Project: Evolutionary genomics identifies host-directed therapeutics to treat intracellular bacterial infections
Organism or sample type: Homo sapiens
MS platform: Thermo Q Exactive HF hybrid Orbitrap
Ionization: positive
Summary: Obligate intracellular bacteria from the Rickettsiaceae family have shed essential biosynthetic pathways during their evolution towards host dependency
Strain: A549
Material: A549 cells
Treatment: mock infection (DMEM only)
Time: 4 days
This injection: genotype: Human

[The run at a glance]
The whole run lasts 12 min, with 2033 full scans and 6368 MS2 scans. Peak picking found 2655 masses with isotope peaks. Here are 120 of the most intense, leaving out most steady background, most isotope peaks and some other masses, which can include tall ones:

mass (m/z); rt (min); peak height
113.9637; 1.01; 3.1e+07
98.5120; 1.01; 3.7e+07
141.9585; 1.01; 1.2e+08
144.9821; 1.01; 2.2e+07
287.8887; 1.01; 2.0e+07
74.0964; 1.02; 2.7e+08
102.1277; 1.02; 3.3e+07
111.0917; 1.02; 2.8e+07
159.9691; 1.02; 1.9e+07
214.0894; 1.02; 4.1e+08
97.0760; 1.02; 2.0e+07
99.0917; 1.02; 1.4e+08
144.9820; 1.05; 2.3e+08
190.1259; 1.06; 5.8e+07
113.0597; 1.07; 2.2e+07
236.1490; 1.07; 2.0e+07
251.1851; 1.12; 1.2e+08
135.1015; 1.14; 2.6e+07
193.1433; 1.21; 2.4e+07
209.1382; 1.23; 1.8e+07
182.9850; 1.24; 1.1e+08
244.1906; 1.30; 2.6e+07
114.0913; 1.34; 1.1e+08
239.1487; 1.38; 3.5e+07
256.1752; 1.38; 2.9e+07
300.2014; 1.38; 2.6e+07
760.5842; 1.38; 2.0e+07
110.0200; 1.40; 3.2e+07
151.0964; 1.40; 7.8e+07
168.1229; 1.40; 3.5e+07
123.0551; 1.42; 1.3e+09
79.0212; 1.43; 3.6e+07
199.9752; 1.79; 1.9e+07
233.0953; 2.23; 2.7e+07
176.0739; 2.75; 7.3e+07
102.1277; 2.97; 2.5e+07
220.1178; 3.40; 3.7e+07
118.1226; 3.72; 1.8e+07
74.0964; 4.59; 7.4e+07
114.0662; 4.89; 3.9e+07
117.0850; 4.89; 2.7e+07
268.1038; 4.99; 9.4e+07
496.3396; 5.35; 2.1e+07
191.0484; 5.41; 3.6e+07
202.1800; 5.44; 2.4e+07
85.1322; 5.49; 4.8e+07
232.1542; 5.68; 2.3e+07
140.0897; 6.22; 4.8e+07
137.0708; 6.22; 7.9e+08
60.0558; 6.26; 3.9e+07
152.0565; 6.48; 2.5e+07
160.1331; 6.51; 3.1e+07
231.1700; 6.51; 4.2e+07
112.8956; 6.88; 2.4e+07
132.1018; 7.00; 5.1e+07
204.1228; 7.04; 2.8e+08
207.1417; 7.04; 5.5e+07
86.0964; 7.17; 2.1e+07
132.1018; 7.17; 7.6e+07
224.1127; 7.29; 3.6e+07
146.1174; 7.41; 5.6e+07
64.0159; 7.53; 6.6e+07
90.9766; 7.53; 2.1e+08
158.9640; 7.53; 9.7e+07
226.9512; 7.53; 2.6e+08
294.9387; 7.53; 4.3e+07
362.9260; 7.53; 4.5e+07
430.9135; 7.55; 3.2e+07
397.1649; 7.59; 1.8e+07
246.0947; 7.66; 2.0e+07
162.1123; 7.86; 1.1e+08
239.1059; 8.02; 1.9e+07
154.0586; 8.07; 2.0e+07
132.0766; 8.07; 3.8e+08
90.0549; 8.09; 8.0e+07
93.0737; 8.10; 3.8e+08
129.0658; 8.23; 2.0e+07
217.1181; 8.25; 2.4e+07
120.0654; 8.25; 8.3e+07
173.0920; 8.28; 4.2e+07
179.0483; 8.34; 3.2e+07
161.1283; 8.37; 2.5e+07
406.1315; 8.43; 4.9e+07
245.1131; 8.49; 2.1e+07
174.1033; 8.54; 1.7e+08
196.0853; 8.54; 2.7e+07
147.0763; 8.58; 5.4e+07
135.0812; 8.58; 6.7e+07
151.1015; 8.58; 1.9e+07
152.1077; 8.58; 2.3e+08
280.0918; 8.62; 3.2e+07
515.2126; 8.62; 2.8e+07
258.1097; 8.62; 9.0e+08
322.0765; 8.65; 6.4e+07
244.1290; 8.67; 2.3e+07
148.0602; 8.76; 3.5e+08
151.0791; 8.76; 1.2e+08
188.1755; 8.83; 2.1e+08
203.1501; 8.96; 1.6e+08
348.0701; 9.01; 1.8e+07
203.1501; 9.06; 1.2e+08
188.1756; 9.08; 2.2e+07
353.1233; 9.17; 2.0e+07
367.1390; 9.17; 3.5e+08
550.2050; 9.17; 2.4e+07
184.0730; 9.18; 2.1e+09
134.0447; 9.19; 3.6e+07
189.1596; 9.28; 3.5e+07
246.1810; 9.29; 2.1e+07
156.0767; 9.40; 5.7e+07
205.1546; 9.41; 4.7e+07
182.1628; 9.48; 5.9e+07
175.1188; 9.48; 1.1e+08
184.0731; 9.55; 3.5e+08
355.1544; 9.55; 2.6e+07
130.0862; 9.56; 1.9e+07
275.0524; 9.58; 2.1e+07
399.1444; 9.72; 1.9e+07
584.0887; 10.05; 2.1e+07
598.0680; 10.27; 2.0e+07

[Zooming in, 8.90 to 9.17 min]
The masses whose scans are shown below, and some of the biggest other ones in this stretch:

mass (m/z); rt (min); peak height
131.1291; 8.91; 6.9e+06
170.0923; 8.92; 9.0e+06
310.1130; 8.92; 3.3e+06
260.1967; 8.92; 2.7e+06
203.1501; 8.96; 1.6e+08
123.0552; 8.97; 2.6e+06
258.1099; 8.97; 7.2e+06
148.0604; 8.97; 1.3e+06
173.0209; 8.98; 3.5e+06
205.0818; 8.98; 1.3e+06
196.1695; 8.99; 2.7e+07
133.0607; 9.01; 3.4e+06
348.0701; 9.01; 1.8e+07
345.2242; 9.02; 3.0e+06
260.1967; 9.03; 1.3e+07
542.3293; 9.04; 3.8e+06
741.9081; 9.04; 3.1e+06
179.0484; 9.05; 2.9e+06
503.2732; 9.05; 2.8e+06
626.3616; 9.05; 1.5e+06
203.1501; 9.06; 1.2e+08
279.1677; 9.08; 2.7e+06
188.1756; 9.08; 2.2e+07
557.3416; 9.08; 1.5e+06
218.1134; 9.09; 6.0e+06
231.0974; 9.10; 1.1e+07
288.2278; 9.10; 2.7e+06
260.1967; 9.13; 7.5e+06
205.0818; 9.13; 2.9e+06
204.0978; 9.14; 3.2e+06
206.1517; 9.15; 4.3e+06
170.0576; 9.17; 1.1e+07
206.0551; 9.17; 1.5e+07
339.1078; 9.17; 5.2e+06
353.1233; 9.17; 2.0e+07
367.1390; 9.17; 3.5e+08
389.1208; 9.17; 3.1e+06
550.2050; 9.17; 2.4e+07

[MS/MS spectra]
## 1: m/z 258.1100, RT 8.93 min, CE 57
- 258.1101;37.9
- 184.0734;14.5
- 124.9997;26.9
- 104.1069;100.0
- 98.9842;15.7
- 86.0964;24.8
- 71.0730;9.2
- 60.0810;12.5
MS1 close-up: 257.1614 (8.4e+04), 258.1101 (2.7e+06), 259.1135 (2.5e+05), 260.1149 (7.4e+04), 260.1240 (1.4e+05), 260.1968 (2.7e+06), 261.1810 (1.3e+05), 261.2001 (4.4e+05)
Putatively Glycero-3-phosphocholine (C8H20NO6P, [M+H]+): C[N+](C)(C)CCOP(=O)([O-])OCC(O)CO A positional isomer or stereoisomer could give the same spectrum. Compound class: Glycerophospholipids.
Peaks:
258.1101 C8H21NO6P+ (precursor)
184.0734 C5H15NO4P+
124.9997 C2H6O4P+
104.1069 C5H14NO+
98.9842 H4O4P+
86.0964 C5H12N+
60.0810 C3H10N+

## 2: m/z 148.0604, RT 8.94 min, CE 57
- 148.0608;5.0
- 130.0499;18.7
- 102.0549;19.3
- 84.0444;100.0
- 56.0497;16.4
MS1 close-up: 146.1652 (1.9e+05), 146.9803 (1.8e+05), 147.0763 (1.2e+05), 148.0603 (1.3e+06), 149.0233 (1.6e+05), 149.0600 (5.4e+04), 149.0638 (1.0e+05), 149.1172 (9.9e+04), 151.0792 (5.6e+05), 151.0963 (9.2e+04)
Composition C5H10NO4+; not identified further. (p = 1.00). Class: Carboxylic acids and derivatives. Possibly formed in the source.
Peaks:
148.0608 C5H10NO4+ (precursor)
130.0499 C5H8NO3+
102.0549 C4H8NO2+
84.0444 C4H6NO+
56.0497 C3H6N+

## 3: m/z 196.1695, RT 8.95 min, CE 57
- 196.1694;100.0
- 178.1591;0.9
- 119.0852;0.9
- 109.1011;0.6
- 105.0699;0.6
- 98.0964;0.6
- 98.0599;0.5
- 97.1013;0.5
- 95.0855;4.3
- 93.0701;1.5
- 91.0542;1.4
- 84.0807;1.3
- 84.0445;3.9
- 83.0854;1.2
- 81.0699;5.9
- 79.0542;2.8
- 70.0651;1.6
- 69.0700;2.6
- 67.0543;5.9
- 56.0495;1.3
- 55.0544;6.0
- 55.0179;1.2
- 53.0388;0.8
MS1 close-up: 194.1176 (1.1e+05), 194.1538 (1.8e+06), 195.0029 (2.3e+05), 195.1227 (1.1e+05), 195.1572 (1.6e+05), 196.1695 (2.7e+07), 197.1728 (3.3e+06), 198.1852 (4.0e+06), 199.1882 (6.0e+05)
Ion C12H22NO+, likely [M+H]+ of C12H21NO; structure open. (p = 0.75).
Peaks:
196.1694 C12H22NO+ (precursor)
178.1591 C12H20N+
119.0852 C9H11+
109.1011 C8H13+
105.0699 C8H9+
98.0964 C6H12N+
98.0599 C5H8NO+
97.1013 C7H13+
95.0855 C7H11+
93.0701 C7H9+
91.0542 C7H7+
84.0807 C5H10N+
84.0445 C4H6NO+
83.0854 C6H11+
81.0699 C6H9+
79.0542 C6H7+
70.0651 C4H8N+
69.0700 C5H9+
67.0543 C5H7+
56.0495 C3H6N+
55.0544 C4H7+
55.0179 C3H3O+
53.0388 C4H5+
Chance of each structure for C12H21NO [M+H]+:
5-[(E)-oct-1-enyl]pyrrolidin-2-one, CCCCCCC=CC1CCC(=O)N1 0.16
not listed 0.84

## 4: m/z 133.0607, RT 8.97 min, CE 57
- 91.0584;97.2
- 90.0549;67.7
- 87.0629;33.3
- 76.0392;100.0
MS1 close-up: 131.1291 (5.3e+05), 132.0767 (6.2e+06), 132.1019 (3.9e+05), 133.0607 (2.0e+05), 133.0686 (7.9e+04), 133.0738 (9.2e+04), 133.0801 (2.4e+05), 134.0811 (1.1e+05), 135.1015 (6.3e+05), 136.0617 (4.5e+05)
Ion C4H9N2O3+, likely [M+H]+ of C4H8N2O3; structure open. (p = 0.96). Class: Carboxylic acids and derivatives.
Peaks:
90.0549 C3H8NO2+
76.0392 C2H6NO2+
Chance of each structure for C4H8N2O3 [M+H]+:
Glycyl-glycine, NCC(=O)NCC(=O)O 0.26
2-(carbamoylamino)propanoic acid, CC(NC(N)=O)C(=O)O 0.10
N-Carbamoylsarcosine, CN(CC(=O)O)C(N)=O 0.08
methylcarbamoyl N-methylcarbamate, CNC(=O)OC(=O)NC 0.05
not listed 0.51

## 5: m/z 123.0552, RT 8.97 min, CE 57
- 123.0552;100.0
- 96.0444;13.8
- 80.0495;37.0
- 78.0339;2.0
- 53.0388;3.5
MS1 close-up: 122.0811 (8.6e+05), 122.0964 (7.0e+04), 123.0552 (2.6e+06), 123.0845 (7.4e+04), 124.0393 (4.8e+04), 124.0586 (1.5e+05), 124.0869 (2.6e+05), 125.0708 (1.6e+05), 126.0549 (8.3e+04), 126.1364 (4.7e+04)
C6H6N2O, seen as [M+H]+. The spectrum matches Nicotinamide, O=C(N)c1cccnc1 (MSI level 2). Belongs to Organoheterocyclic compounds > Pyridines and derivatives.
Peaks:
123.0552 C6H7N2O+ (precursor)
96.0444 C5H6NO+
80.0495 C5H6N+
78.0339 C5H4N+
53.0388 C4H5+

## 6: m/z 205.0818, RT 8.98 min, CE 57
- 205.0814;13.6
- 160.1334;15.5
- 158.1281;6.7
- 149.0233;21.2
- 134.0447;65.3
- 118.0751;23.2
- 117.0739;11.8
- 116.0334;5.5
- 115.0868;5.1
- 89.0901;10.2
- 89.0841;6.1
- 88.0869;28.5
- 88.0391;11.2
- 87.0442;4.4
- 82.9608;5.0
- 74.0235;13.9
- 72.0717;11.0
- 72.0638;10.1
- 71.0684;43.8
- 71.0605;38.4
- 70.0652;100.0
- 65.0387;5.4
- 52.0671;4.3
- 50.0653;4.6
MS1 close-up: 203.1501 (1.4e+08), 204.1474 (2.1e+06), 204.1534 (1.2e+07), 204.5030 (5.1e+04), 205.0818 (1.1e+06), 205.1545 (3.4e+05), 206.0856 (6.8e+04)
Ion C7H13N2O5+, likely [M+H]+ of C7H12N2O5; structure open. (p = 0.98). Class: Carboxylic acids and derivatives.
Peaks:
205.0814 C7H13N2O5+ (precursor)
134.0447 C4H8NO4+
116.0334 C4H6NO3+
115.0868 C5H11N2O+
88.0391 C3H6NO2+
87.0442 C4H7O2+
74.0235 C2H4NO2+
71.0605 C3H7N2+
70.0652 C4H8N+
65.0387 C5H5+
Chance of each structure for C7H12N2O5 [M+H]+:
Ala-asp, CC(N)C(=O)NC(CC(=O)O)C(=O)O 0.24
not listed 0.76

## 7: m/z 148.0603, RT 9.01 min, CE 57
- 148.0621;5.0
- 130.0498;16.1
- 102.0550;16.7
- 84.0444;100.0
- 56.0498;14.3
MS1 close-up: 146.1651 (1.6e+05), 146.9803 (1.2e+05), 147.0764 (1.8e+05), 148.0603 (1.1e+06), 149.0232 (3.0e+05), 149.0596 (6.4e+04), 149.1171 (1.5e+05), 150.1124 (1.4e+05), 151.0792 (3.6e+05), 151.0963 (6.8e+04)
glutamic acid, NC(CCC(=O)O)C(=O)O; C5H9NO4, [M+H]+. No standard was run. (p = 0.93). Class: Carboxylic acids and derivatives.
Peaks:
148.0621 C5H10NO4+ (precursor)
130.0498 C5H8NO3+
102.0550 C4H8NO2+
84.0444 C4H6NO+
56.0498 C3H6N+
Chance of each structure for C5H9NO4 [M+H]+:
glutamic acid, NC(CCC(=O)O)C(=O)O 0.93
not listed 0.07

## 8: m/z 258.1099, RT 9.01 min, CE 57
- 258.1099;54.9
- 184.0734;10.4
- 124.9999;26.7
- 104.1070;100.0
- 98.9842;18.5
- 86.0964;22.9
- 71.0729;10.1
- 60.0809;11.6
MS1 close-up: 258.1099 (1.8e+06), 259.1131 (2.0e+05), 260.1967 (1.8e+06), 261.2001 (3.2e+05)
Glycero-3-phosphocholine, C8H20NO6P, [M+H]+, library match (level 2). SMILES C[N+](C)(C)CCOP(=O)([O-])OCC(O)CO No standard was run, so an isomer is possible. Compound class: Lipids and lipid-like molecules / Glycerophospholipids.
Peaks:
258.1099 C8H21NO6P+ (precursor)
184.0734 C5H15NO4P+
124.9999 C2H6O4P+
104.1070 C5H14NO+
98.9842 H4O4P+
86.0964 C5H12N+
60.0809 C3H10N+

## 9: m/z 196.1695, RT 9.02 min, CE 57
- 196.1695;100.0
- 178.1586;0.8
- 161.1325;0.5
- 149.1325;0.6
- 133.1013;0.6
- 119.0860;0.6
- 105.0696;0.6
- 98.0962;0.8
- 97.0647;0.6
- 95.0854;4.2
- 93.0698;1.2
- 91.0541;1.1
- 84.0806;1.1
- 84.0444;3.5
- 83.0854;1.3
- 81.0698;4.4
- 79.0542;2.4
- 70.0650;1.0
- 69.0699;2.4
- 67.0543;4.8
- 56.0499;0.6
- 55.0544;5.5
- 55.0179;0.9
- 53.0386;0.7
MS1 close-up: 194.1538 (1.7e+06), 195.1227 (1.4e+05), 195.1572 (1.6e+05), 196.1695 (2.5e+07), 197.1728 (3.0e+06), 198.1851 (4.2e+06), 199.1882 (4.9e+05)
Ion C12H22NO+, likely [M+H]+ of C12H21NO; structure open. (p = 0.74).
Peaks:
196.1695 C12H22NO+ (precursor)
178.1586 C12H20N+
161.1325 C12H17+
149.1325 C11H17+
133.1013 C10H13+
119.0860 C9H11+
105.0696 C8H9+
98.0962 C6H12N+
97.0647 C6H9O+
95.0854 C7H11+
93.0698 C7H9+
91.0541 C7H7+
84.0806 C5H10N+
84.0444 C4H6NO+
83.0854 C6H11+
81.0698 C6H9+
79.0542 C6H7+
70.0650 C4H8N+
69.0699 C5H9+
67.0543 C5H7+
56.0499 C3H6N+
55.0544 C4H7+
55.0179 C3H3O+
53.0386 C4H5+
Chance of each structure for C12H21NO [M+H]+:
5-[(E)-oct-1-enyl]pyrrolidin-2-one, CCCCCCC=CC1CCC(=O)N1 0.16
not listed 0.84

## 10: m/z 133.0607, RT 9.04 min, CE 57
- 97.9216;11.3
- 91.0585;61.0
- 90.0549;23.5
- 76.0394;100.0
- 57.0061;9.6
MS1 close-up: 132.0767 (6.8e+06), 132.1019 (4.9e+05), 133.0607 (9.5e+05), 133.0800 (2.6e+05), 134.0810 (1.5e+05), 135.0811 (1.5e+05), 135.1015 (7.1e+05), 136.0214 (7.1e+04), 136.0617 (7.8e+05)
Composition C4H9N2O3+; not identified further. (p = 0.99).
Peaks:
90.0549 C3H8NO2+
76.0394 C2H6NO2+

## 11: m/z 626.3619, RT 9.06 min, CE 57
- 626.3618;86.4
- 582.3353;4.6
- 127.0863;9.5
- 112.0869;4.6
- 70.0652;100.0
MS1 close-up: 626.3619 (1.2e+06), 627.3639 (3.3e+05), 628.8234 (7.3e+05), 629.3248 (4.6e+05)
Small ions: 127.0863 C6H11N2O+, 70.0652 C4H8N+. Possible markers: 70.0652 (proline immonium).

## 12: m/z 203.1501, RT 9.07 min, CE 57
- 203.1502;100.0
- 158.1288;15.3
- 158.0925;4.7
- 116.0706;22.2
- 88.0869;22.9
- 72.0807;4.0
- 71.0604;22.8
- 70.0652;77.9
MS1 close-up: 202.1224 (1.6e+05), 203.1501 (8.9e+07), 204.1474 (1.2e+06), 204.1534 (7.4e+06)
Tentatively Symmetric dimethylarginine, CN=C(NC)NCCCC(N)C(=O)O (C8H18N4O2, [M+H]+). (p = 0.52). Class: Carboxylic acids and derivatives.
Peaks:
203.1502 C8H19N4O2+ (precursor)
158.1288 C7H16N3O+
158.0925 C6H12N3O2+
116.0706 C5H10NO2+
88.0869 C3H10N3+
72.0807 C4H10N+
71.0604 C3H7N2+
70.0652 C4H8N+
Chance of each structure for C8H18N4O2 [M+H]+:
Symmetric dimethylarginine, CN=C(NC)NCCCC(N)C(=O)O 0.52
N,N-dimethylarginine, [H]N=C(NCCCC(N)C(=O)O)N(C)C 0.12
not listed 0.36

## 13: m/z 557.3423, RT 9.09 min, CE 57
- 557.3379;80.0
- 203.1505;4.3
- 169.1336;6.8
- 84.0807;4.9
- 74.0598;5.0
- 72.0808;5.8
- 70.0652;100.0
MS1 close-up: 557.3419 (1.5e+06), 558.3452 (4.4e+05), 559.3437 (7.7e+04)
Small ions: 169.1336 C9H17N2O+, 72.0808 C4H10N+, 70.0652 C4H8N+. Possible markers: 70.0652 (proline immonium).

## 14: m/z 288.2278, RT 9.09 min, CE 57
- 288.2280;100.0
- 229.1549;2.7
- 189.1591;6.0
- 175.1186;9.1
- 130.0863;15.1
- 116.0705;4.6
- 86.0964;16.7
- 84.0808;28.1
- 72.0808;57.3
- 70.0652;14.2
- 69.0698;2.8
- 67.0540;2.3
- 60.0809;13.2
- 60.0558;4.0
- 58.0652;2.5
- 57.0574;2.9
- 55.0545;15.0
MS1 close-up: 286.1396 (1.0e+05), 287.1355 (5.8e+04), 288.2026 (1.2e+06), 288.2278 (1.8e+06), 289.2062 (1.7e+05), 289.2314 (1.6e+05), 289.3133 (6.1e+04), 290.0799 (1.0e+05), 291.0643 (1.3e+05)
Best ion formula, uncertain: C14H30N3O3+. (p = 0.50).
Peaks:
288.2280 C14H30N3O3+ (precursor)
229.1549 C11H21N2O3+
189.1591 C9H21N2O2+
130.0863 C6H12NO2+
116.0705 C5H10NO2+
86.0964 C5H12N+
84.0808 C5H10N+
72.0808 C4H10N+
70.0652 C4H8N+
69.0698 C5H9+
67.0540 C5H7+
60.0809 C3H10N+
58.0652 C3H8N+
55.0545 C4H7+

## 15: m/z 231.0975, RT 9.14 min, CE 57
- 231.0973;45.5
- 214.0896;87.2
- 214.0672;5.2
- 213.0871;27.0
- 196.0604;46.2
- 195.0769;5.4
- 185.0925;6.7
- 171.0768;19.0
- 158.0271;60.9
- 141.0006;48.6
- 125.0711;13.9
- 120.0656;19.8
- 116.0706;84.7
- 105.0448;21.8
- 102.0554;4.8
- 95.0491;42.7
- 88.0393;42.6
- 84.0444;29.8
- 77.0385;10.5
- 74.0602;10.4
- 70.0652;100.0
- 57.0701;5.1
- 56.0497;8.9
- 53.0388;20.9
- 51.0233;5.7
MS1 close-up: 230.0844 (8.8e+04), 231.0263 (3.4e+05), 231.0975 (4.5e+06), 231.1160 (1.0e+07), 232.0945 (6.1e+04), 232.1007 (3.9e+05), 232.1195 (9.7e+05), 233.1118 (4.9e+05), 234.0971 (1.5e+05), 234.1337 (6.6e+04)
Tentatively Aspartyl-proline, NC(CC(=O)O)C(=O)N1CCCC1C(=O)O or a related isomer (C9H14N2O5, [M+H]+). (p = 0.68) Class: Carboxylic acids and derivatives. The spectrum may be mixed.
Peaks:
231.0973 C9H15N2O5+ (precursor)
213.0871 C9H13N2O4+
196.0604 C9H10NO4+
195.0769 C9H11N2O3+
185.0925 C8H13N2O3+
171.0768 C7H11N2O3+
125.0711 C6H9N2O+
120.0656 C4H10NO3+
116.0706 C5H10NO2+
105.0448 C6H5N2+
102.0554 C4H8NO2+
95.0491 C6H7O+
88.0393 C3H6NO2+
84.0444 C4H6NO+
77.0385 C6H5+
74.0602 C3H8NO+
70.0652 C4H8N+
57.0701 C4H9+
56.0497 C3H6N+
53.0388 C4H5+
51.0233 C4H3+

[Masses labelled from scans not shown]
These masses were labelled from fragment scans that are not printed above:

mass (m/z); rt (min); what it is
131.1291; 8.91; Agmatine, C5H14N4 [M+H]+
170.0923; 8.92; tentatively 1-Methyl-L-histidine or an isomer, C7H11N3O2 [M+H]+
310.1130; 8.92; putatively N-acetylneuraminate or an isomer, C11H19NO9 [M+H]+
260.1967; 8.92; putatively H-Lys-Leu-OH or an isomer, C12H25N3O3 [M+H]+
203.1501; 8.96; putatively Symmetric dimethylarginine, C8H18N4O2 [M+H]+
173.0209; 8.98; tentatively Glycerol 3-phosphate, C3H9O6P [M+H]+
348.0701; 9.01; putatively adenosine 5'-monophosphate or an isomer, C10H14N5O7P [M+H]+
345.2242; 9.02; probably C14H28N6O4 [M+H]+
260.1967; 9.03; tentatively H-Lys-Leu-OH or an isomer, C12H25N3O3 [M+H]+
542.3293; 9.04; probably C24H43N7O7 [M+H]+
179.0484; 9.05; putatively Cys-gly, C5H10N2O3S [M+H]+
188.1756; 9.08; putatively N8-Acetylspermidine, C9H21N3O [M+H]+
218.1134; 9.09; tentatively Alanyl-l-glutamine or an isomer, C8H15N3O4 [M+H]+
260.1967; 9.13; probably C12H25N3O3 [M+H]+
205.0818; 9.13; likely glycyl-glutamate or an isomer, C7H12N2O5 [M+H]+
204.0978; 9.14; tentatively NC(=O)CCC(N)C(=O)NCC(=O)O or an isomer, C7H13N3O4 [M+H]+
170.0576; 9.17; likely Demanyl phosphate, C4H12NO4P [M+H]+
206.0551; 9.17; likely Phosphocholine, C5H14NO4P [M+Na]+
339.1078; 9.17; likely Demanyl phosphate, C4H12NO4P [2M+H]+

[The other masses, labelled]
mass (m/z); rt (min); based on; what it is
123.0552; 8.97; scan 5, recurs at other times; putatively Nicotinamide, C6H6N2O [M+H]+ (perhaps background, or a peak's tail)
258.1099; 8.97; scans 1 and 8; putatively Glycero-3-phosphocholine, C8H20NO6P [M+H]+
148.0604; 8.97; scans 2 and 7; glutamic acid, C5H9NO4 [M+H]+
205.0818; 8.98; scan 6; probably C7H12N2O5 [M+H]+
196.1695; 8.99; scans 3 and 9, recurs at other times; probably C12H21NO [M+H]+ (perhaps background, or a peak's tail)
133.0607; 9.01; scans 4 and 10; probably C4H8N2O3 [M+H]+
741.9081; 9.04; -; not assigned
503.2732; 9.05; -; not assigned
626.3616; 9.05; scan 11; not assigned
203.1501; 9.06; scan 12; tentatively Symmetric dimethylarginine, C8H18N4O2 [M+H]+
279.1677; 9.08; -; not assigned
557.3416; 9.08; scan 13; not assigned
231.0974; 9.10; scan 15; tentatively Aspartyl-proline or an isomer, C9H14N2O5 [M+H]+ (the spectrum may be mixed)
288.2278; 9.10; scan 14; tentatively C14H30N3O3+
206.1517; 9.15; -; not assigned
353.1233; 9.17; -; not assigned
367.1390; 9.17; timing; probably [2M+H]+ of the molecule that gives 206.0551 (likely Phosphocholine)
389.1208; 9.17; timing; probably [2M+Na]+ of the molecule that gives 206.0551 (likely Phosphocholine)
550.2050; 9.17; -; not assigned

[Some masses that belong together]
- At 9.17 min, 3 masses probably come from one molecule, likely Phosphocholine (C5H14NO4P): 206.0551 [M+Na]+, 367.1390 [2M+H]+ and 389.1208 [2M+Na]+.